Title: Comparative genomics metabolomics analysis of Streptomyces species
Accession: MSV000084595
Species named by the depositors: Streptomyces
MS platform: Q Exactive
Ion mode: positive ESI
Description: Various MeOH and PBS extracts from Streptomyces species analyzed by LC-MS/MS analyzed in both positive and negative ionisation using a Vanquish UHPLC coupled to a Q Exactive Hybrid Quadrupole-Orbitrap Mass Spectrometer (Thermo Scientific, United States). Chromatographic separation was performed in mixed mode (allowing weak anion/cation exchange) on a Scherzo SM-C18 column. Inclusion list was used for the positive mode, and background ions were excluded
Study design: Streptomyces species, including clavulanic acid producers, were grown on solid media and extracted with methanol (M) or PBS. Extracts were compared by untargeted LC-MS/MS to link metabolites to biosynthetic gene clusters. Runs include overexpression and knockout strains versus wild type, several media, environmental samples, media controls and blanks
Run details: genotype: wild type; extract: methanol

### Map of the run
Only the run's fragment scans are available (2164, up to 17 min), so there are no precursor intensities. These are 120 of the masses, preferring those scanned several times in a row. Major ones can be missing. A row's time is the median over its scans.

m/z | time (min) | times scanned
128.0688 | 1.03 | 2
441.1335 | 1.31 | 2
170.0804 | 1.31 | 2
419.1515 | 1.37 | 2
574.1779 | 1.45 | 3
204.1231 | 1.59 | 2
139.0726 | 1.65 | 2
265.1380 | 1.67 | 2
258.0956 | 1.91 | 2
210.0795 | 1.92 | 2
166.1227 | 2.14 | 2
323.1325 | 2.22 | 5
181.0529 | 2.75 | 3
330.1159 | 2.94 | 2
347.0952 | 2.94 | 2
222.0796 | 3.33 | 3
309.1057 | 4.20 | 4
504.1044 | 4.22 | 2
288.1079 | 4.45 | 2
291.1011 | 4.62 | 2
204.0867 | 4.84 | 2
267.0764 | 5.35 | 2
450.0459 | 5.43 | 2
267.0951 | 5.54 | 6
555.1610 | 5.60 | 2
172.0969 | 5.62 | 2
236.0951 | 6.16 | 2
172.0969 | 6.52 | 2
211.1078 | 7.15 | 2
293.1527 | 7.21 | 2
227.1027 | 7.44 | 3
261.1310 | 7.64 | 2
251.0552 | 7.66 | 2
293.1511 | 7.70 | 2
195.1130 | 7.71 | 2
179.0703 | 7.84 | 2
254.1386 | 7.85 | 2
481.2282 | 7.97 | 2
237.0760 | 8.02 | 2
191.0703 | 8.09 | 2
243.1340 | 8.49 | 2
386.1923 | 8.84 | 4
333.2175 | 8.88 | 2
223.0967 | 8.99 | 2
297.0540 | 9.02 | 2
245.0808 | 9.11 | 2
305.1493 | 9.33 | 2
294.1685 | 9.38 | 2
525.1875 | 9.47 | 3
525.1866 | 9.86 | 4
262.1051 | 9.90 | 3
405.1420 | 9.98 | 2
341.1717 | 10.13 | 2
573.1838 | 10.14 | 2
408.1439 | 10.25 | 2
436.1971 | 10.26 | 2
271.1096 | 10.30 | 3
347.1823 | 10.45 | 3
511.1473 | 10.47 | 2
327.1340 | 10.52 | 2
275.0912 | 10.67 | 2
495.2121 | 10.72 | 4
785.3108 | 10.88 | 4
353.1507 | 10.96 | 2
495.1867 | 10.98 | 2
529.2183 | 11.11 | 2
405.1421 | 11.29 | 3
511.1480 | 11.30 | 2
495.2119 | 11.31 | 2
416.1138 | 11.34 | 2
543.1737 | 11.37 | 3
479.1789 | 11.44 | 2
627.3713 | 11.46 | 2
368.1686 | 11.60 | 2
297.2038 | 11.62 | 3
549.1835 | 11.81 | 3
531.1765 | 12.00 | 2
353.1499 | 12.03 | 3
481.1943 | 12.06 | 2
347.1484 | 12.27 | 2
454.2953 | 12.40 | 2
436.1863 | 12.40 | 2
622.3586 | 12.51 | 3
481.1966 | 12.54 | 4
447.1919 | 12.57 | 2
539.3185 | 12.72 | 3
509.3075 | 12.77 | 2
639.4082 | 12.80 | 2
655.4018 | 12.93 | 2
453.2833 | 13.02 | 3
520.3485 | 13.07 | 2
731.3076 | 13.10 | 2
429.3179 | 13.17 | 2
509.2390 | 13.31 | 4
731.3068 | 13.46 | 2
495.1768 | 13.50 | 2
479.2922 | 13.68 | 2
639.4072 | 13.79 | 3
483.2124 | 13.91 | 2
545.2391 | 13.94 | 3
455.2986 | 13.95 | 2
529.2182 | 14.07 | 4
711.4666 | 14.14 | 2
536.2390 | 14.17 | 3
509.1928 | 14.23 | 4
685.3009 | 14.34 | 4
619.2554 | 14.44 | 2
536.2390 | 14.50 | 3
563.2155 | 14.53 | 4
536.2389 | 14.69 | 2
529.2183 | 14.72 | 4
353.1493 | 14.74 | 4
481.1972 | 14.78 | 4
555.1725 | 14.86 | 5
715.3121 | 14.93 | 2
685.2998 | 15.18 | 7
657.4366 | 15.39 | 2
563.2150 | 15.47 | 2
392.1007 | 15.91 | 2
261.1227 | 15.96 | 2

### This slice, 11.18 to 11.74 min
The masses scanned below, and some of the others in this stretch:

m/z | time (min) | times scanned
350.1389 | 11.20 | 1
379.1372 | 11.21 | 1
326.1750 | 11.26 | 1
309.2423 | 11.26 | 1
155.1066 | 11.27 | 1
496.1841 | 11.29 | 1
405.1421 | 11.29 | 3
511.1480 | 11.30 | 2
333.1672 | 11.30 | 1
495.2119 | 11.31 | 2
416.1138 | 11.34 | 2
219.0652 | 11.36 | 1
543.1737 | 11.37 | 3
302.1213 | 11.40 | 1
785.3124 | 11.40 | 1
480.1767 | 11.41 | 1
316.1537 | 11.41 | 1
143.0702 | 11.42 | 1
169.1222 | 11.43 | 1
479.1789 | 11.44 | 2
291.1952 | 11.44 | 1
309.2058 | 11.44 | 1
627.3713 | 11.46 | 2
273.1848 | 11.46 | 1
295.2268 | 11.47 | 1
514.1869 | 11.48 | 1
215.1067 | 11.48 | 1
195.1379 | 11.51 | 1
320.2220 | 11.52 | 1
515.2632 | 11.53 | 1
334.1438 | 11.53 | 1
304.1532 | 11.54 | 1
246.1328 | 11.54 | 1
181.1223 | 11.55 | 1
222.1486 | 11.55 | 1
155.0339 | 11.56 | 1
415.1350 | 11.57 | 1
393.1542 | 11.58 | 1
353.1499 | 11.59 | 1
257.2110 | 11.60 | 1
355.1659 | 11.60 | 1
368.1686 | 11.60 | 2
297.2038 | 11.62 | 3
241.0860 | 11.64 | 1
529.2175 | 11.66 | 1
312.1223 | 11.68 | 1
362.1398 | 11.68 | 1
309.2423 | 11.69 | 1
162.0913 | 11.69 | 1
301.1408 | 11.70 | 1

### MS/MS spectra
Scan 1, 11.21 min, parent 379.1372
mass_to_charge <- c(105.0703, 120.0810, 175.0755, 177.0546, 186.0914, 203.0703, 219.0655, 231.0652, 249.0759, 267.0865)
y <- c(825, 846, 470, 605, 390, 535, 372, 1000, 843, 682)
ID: Small ions: 120.0810 C8H10N+, 105.0703 C8H9+.

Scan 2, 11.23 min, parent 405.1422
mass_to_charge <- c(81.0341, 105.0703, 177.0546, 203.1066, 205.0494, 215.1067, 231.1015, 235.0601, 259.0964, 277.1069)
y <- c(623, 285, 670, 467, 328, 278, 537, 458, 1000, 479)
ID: Best ion formula, uncertain: C21H22N2NaO5+. This scan alone may not settle the call. Confidence 0.79.
Peak formulas, by exact mass:
81.0341: C5H5O+
105.0703: C8H9+
177.0546: C10H9O3+
203.1066: C13H15O2+
205.0494: C11H9O4+
215.1067: C14H15O2+
231.1015: C14H15O3+
235.0601: C12H11O5+
259.0964: C15H15O4+
277.1069: C15H17O5+

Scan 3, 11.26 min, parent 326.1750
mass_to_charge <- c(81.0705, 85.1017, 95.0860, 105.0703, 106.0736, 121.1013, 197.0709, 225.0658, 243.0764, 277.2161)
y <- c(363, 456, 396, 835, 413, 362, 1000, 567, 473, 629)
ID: Small ions: 121.1013 C9H13+, 105.0703 C8H9+, 95.0860 C7H11+, 85.1017 C6H13+, 81.0705 C6H9+.

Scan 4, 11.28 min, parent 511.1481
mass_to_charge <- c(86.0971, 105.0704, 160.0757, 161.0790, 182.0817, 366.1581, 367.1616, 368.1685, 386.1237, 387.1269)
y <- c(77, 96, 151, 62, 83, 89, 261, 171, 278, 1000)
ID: Small ions: 160.0757 C10H10NO+, 105.0704 C8H9+, 86.0971 C5H12N+.

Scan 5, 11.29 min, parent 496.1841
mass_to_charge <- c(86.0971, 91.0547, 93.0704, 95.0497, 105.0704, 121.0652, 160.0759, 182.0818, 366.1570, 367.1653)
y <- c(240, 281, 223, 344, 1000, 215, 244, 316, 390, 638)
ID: Small ions: 121.0652 C8H9O+, 105.0704 C8H9+, 95.0497 C6H7O+, 93.0704 C7H9+, 91.0547 C7H7+, 86.0971 C5H12N+. Ranked ion formulas (unconfirmed): C27H27N3NaO5+, score 0.10; C22H31N3O8P+, score 0.09.

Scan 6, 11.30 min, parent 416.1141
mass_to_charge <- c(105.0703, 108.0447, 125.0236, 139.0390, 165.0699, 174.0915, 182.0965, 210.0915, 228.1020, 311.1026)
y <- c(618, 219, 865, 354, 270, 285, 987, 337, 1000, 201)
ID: Small ions: 174.0915 C11H12NO+, 139.0390 C7H7O3+, 125.0236 C6H5O3+, 108.0447 C6H6NO+, 105.0703 C8H9+. Ranked ion formulas (unconfirmed): C24H18NO6+, score 0.18.

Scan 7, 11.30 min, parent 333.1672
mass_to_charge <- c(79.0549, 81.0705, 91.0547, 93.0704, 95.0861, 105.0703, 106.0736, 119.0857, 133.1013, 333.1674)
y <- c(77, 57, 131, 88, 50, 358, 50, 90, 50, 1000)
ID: Best ion formula, uncertain: C17H26NaO5+. Confidence 0.60.
Peak formulas, by exact mass:
79.0549: C6H7+
81.0705: C6H9+
91.0547: C7H7+
93.0704: C7H9+
95.0861: C7H11+
105.0703: C8H9+
119.0857: C9H11+
133.1013: C10H13+
333.1674: C17H26NaO5+ (precursor)

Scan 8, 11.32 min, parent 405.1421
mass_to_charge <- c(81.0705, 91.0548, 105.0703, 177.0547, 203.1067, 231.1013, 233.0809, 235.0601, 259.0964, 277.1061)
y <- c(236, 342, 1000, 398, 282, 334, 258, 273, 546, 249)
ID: Best ion formula, uncertain: C21H22N2NaO5+. This scan alone may not settle the call. Confidence 0.79.
Peak formulas, by exact mass:
81.0705: C6H9+
91.0548: C7H7+
105.0703: C8H9+
177.0547: C10H9O3+
203.1067: C13H15O2+
231.1013: C14H15O3+
233.0809: C13H13O4+
235.0601: C12H11O5+
259.0964: C15H15O4+
277.1061: C13H18NaO5+

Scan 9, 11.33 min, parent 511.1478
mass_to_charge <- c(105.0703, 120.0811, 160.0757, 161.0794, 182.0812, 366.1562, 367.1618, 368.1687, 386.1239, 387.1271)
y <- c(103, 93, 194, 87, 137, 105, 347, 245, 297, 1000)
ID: Small ions: 160.0757 C10H10NO+, 120.0811 C8H10N+, 105.0703 C8H9+.

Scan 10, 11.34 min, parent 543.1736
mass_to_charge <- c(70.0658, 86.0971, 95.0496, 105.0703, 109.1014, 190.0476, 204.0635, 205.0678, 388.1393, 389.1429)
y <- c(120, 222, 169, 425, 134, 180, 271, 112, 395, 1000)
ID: Small ions: 109.1014 C8H13+, 105.0703 C8H9+, 95.0496 C6H7O+, 86.0971 C5H12N+. Ranked ion formulas (unconfirmed): C28H28N2NaO8+, score 0.24.

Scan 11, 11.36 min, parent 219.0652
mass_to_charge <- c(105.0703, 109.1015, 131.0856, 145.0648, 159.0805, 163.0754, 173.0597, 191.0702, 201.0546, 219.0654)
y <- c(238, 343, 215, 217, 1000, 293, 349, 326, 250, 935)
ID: Neutral losses: H2O to 201.0546, CO to 191.0702, CH2O2 to 173.0597, C2H2O3 to 145.0648. Small ions: 159.0805 C11H11O+, 145.0648 C10H9O+, 131.0856 C10H11+, 105.0703 C8H9+.

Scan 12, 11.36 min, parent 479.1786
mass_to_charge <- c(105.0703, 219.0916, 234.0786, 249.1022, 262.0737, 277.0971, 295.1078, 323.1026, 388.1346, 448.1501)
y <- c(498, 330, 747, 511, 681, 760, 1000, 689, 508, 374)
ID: Small ions: 105.0703 C8H9+. Ranked ion formulas (unconfirmed): C22H31N4O4S2+, score 0.13.

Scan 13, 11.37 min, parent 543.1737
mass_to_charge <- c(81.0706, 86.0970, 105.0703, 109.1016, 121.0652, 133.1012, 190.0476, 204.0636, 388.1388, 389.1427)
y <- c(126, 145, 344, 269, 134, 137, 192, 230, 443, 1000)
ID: Best ion formula, uncertain: C28H28N2NaO8+. Another ion of the same compound would help confirm this. Confidence 0.66.
Peak formulas, by exact mass:
81.0706: C6H9+
86.0970: C5H12N+
105.0703: C8H9+
109.1016: C8H13+
121.0652: C8H9O+
133.1012: C10H13+
190.0476: C8H9NNaO3+
204.0636: C9H11NNaO3+
388.1388: C18H23NNaO7+
389.1427: C27H19NO2+•

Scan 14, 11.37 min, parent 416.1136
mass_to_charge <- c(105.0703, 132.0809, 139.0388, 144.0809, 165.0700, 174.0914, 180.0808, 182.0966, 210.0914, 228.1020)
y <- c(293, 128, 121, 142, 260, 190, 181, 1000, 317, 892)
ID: Small ions: 174.0914 C11H12NO+, 144.0809 C10H10N+, 132.0809 C9H10N+, 105.0703 C8H9+.

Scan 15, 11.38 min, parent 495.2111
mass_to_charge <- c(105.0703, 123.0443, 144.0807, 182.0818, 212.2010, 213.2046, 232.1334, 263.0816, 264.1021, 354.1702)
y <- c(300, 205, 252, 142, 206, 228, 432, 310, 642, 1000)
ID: Small ions: 144.0807 C10H10N+, 123.0443 C7H7O2+, 105.0703 C8H9+.

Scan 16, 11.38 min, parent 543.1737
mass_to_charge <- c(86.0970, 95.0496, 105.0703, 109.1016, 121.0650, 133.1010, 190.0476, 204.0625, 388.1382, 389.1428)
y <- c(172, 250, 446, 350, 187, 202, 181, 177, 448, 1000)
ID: Small ions: 121.0650 C8H9O+, 109.1016 C8H13+, 105.0703 C8H9+, 95.0496 C6H7O+, 86.0970 C5H12N+.

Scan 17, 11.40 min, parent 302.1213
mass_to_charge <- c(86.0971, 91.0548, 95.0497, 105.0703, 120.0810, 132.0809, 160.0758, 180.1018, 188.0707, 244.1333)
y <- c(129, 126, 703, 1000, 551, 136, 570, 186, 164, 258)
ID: Ranked ion formulas (unconfirmed): C17H20NO2S+, score 0.75; C11H21NNaO7+, score 0.22. The first would be C17H19NO2S as [M+H]+. Under C17H20NO2S+: assigned product ions: 244.1333 C15H18NO2+, 188.0707 C11H10NO2+, 180.1018 C10H14NO2+, 160.0758 C10H10NO+, 132.0809 C9H10N+, 120.0810 C8H10N+, 105.0703 C8H9+, 95.0497 C6H7O+, 91.0548 C7H7+, 86.0971 C5H12N+.

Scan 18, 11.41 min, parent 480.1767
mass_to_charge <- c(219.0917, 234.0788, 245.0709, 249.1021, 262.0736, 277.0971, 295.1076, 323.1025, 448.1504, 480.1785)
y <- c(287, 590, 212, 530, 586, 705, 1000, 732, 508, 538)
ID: Neutral losses: CH4O to 448.1504, C8H13NO5 to 277.0971.

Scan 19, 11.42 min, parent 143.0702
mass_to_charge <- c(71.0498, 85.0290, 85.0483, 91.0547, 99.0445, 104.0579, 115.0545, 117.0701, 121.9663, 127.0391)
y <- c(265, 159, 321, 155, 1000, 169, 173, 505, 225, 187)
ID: The ion is C7H11O3+.

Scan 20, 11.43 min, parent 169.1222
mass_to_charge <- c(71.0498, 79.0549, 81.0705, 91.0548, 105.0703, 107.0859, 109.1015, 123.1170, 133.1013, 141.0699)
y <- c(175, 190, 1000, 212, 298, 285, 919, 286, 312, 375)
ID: C10H17O2+; most likely C10H16O2 as [M+H]+. No structure assigned. Confidence 0.87.
Possible structures for C10H16O2 [M+H]+ (probability):
0.07 Jasmine lactone, CCC=CCC1CCCC(=O)O1
0.04 UNII-X12NB2ST6R, CCC=CCCC1CCC(=O)O1
0.89 not listed
Peak formulas, by exact mass:
71.0498: C4H7O+
79.0549: C6H7+
81.0705: C6H9+
91.0548: C7H7+
105.0703: C8H9+
107.0859: C8H11+
109.1015: C8H13+
123.1170: C9H15+
133.1013: C10H13+

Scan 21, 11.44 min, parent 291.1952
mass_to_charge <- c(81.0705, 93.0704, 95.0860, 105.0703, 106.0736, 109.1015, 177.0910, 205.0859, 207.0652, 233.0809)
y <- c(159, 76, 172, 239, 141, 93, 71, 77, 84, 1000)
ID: Best ion formula, uncertain: C18H27O3+. This scan alone may not settle the call. Some main peaks are unassigned, so the spectrum may be mixed.

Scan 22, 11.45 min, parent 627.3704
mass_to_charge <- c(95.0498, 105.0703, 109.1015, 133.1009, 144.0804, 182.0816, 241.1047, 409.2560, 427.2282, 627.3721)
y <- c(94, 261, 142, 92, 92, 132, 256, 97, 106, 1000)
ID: Small ions: 109.1015 C8H13+, 105.0703 C8H9+, 95.0498 C6H7O+.

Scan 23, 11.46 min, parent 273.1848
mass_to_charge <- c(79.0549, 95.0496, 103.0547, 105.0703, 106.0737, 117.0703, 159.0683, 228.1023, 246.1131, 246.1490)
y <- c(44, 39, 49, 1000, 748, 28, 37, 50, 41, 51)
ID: C18H25O2+; most likely C18H24O2 as [M+H]+. No structure assigned. Confidence 0.79.
Peak formulas, by exact mass:
79.0549: C6H7+
103.0547: C8H7+
105.0703: C8H9+

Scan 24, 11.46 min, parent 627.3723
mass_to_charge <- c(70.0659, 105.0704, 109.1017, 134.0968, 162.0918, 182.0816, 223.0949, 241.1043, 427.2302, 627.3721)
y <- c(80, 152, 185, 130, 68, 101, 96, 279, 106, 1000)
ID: Small ions: 134.0968 C9H12N+, 109.1017 C8H13+, 105.0704 C8H9+.

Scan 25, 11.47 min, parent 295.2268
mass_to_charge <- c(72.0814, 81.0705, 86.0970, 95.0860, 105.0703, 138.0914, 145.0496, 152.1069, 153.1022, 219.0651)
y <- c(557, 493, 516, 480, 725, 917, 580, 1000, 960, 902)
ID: Small ions: 105.0703 C8H9+, 95.0860 C7H11+, 86.0970 C5H12N+, 81.0705 C6H9+, 72.0814 C4H10N+.

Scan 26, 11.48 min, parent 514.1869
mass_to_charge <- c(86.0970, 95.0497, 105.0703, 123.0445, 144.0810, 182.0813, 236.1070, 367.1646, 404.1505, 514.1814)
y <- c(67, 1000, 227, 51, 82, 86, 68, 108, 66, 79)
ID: Small ions: 144.0810 C10H10N+, 123.0445 C7H7O2+, 105.0703 C8H9+, 95.0497 C6H7O+, 86.0970 C5H12N+. Ranked ion formulas (unconfirmed): C30H28NO7+, score 0.49.

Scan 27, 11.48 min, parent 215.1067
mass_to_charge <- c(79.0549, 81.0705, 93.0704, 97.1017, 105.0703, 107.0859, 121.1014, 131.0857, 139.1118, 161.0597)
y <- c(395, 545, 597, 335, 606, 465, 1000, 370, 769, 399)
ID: Best ion formula, uncertain: C14H15O2+. Confidence 0.78.
Peak formulas, by exact mass:
79.0549: C6H7+
81.0705: C6H9+
93.0704: C7H9+
105.0703: C8H9+
107.0859: C8H11+
131.0857: C10H11+
161.0597: C10H9O2+

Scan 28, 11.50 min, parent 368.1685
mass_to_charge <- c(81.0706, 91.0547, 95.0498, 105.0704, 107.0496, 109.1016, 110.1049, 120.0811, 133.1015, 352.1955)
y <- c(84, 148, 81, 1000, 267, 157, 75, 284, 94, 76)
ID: Small ions: 133.1015 C10H13+, 120.0811 C8H10N+, 109.1016 C8H13+, 107.0496 C7H7O+, 105.0704 C8H9+, 95.0498 C6H7O+, 91.0547 C7H7+. Ranked ion formulas (unconfirmed): C22H26NO2S+, score 0.11.

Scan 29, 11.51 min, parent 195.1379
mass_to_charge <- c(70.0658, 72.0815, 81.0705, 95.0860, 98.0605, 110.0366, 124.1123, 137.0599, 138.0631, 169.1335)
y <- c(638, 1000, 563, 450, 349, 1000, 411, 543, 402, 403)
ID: Small ions: 124.1123 C8H14N+, 95.0860 C7H11+, 81.0705 C6H9+.

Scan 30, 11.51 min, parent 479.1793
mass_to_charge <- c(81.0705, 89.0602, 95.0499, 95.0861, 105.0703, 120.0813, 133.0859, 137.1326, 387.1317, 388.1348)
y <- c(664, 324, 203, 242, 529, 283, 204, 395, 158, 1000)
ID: Small ions: 137.1326 C10H17+, 133.0859 C6H13O3+, 120.0813 C8H10N+, 105.0703 C8H9+, 95.0861 C7H11+, 95.0499 C6H7O+, 89.0602 C4H9O2+, 81.0705 C6H9+.

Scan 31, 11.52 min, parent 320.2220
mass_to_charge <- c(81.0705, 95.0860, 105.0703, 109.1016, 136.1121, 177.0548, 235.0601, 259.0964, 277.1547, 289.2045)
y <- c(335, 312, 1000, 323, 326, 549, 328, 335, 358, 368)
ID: C19H30NO3+; most likely C19H29NO3 as [M+H]+. No structure assigned. Confidence 0.73.
Peak formulas, by exact mass:
81.0705: C6H9+
95.0860: C7H11+
105.0703: C8H9+
109.1016: C8H13+
136.1121: C9H14N+
177.0548: C10H9O3+
289.2045: C18H27NO2+•

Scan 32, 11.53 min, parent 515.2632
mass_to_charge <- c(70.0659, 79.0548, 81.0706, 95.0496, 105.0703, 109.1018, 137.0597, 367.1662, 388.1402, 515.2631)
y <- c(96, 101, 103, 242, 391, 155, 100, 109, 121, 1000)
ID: Small ions: 109.1018 C8H13+, 105.0703 C8H9+, 95.0496 C6H7O+, 79.0548 C6H7+.

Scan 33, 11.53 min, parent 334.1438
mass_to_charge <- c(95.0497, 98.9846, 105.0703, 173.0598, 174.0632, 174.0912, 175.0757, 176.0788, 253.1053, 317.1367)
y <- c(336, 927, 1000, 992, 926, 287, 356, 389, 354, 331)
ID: Small ions: 105.0703 C8H9+, 95.0497 C6H7O+.

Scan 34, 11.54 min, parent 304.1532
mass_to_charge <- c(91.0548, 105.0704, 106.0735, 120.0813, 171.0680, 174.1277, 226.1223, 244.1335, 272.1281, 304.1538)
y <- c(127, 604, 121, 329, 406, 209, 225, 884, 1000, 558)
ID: Neutral losses: CH4O to 272.1281, C2H4O2 to 244.1335. Small ions: 174.1277 C12H16N+, 120.0813 C8H10N+, 105.0704 C8H9+, 91.0548 C7H7+.

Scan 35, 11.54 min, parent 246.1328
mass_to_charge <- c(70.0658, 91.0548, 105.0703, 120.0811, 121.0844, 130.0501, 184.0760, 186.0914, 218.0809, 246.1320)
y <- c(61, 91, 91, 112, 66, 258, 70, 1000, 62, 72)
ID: Small ions: 130.0501 C5H8NO3+, 120.0811 C8H10N+, 105.0703 C8H9+, 91.0548 C7H7+.

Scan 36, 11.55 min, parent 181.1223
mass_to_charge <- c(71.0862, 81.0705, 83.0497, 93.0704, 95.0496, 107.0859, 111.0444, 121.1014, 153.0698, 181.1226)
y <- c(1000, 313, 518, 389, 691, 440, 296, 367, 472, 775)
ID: Neutral losses: C2H4O2 to 121.1014. Small ions: 121.1014 C9H13+, 111.0444 C6H7O2+, 107.0859 C8H11+, 95.0496 C6H7O+, 93.0704 C7H9+, 83.0497 C5H7O+, 81.0705 C6H9+.

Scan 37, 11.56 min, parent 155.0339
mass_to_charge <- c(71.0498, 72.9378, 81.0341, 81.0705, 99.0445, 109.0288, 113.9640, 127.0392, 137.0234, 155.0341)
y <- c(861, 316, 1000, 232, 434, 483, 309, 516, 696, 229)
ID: [M+H]+ of C7H6O4; probably patulin, O=C1C=C2C(=CCOC2O)O1 or a near isomer. Confidence 0.72.
Possible structures for C7H6O4 [M+H]+ (probability):
0.48 patulin, O=C1C=C2C(=CCOC2O)O1
0.06 neopatulin, O=C1C=C2COC(O)C=C2O1
0.46 not listed
Peak formulas, by exact mass:
71.0498: C4H7O+
81.0341: C5H5O+
99.0445: C5H7O2+
109.0288: C6H5O2+
127.0392: C6H7O3+
137.0234: C7H5O3+
155.0341: C7H7O4+ (precursor)

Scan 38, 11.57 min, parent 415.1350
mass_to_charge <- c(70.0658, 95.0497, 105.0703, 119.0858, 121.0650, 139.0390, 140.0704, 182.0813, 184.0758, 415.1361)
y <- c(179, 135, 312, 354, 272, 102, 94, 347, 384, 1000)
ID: Ranked ion formulas (unconfirmed): C17H23N2O10+, score 0.78. The first would be C17H22N2O10 as [M+H]+. Under C17H23N2O10+: assigned product ions: 184.0758 C12H10NO+, 182.0813 C9H12NO3+, 140.0704 C7H10NO2+, 139.0390 C7H7O3+, 121.0650 C8H9O+, 119.0858 C9H11+, 105.0703 C8H9+, 95.0497 C6H7O+, 70.0658 C4H8N+.

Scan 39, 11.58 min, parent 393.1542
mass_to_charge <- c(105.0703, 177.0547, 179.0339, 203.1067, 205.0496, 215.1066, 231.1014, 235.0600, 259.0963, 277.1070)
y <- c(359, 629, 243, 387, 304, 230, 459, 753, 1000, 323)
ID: C20H25O8+; most likely C20H24O8 as [M+H]+. No structure assigned. Confidence 0.78.
Peak formulas, by exact mass:
105.0703: C8H9+
177.0547: C10H9O3+
179.0339: C9H7O4+
203.1067: C13H15O2+
205.0496: C11H9O4+
215.1066: C14H15O2+
231.1014: C14H15O3+
235.0600: C12H11O5+
259.0963: C15H15O4+
277.1070: C15H17O5+

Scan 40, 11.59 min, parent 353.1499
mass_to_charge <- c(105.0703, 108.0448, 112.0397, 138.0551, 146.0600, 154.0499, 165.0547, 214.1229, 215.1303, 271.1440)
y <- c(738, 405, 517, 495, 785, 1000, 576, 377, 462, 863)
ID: C20H21N2O4+; most likely C20H20N2O4 as [M+H]+. No structure assigned. This scan alone may not settle the call. Confidence 0.74.
Peak formulas, by exact mass:
105.0703: C8H9+
108.0448: C6H6NO+
112.0397: C5H6NO2+
138.0551: C7H8NO2+
146.0600: C9H8NO+
154.0499: C7H8NO3+
165.0547: C9H9O3+
214.1229: C14H16NO+
215.1303: C14H17NO+•
271.1440: C16H19N2O2+

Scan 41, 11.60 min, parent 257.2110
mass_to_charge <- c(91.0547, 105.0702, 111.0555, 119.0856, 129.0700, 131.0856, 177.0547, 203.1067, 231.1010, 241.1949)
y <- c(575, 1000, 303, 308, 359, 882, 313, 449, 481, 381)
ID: Ranked ion formulas (unconfirmed): C15H29O3+, score 0.58. Under C15H29O3+: assigned product ions: 131.0856 C10H11+, 119.0856 C9H11+, 105.0702 C8H9+, 91.0547 C7H7+.

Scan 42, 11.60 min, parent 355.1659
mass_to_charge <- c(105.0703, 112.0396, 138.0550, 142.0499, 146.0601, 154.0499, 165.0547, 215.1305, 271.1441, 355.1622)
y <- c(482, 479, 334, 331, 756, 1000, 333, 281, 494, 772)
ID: Ranked ion formulas (unconfirmed): C20H23N2O4+, score 0.85. The first would be C20H22N2O4 as [M+H]+. Under C20H23N2O4+: fragments: 271.1441 C16H19N2O2+, 165.0547 C9H9O3+, 154.0499 C7H8NO3+, 146.0601 C9H8NO+, 142.0499 C6H8NO3+, 138.0550 C7H8NO2+, 112.0396 C5H6NO2+, 105.0703 C8H9+.

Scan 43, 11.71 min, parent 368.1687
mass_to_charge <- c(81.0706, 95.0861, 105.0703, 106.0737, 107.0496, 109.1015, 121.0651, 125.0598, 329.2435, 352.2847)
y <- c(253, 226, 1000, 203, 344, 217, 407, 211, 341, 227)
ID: Small ions: 125.0598 C7H9O2+, 121.0651 C8H9O+, 109.1015 C8H13+, 107.0496 C7H7O+, 105.0703 C8H9+, 95.0861 C7H11+, 81.0706 C6H9+.

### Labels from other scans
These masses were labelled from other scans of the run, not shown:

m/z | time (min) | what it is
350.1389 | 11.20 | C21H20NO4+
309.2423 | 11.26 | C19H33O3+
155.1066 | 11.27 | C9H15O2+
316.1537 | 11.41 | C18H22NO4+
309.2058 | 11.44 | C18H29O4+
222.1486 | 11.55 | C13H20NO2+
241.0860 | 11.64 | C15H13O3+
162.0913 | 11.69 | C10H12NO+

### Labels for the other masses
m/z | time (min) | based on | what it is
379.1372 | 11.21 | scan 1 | unlabelled
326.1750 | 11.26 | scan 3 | unlabelled
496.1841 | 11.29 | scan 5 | unlabelled
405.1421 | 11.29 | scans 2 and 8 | tentatively C21H22N2NaO5+
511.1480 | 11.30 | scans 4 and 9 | unlabelled
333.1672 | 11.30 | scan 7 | tentatively C17H26NaO5+
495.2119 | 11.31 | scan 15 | unlabelled
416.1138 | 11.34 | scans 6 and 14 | unlabelled
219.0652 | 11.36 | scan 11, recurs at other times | unlabelled (perhaps background, or a peak's tail)
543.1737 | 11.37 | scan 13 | tentatively C28H28N2NaO8+
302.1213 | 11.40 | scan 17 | unlabelled
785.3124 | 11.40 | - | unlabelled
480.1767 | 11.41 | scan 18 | unlabelled
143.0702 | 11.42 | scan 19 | probably C7H11O3+
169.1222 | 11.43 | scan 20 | probably C10H16O2 [M+H]+
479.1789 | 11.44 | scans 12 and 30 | unlabelled
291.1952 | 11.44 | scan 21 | tentatively C18H27O3+ (the spectrum may be mixed)
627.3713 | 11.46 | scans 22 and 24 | unlabelled
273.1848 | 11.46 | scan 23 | probably C18H24O2 [M+H]+
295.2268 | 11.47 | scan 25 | unlabelled
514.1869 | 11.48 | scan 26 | unlabelled
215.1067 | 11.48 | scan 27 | tentatively C14H15O2+
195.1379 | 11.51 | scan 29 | unlabelled
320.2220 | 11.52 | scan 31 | probably C19H29NO3 [M+H]+
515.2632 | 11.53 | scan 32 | unlabelled
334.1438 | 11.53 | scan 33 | unlabelled
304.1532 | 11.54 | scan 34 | unlabelled
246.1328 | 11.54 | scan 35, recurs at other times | unlabelled (perhaps background, or a peak's tail)
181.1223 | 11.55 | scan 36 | unlabelled
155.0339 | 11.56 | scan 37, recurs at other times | likely patulin or an isomer, C7H6O4 [M+H]+ (perhaps background, or a peak's tail)
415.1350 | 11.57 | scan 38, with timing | probably [M+Na]+ of the molecule that gives 393.1542 (C20H24O8)
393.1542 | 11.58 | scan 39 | probably C20H24O8 [M+H]+
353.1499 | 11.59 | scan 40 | probably C20H20N2O4 [M+H]+
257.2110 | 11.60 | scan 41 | unlabelled
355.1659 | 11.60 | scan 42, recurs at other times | unlabelled (perhaps background, or a peak's tail)
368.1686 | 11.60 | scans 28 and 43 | unlabelled
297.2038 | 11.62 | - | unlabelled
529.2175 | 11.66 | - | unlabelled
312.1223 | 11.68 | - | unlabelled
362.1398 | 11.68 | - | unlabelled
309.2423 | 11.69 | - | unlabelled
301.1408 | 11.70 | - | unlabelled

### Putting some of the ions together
- At 11.58 min, 2 masses probably come from one molecule, C20H24O8: 393.1542 [M+H]+ and 415.1350 [M+Na]+.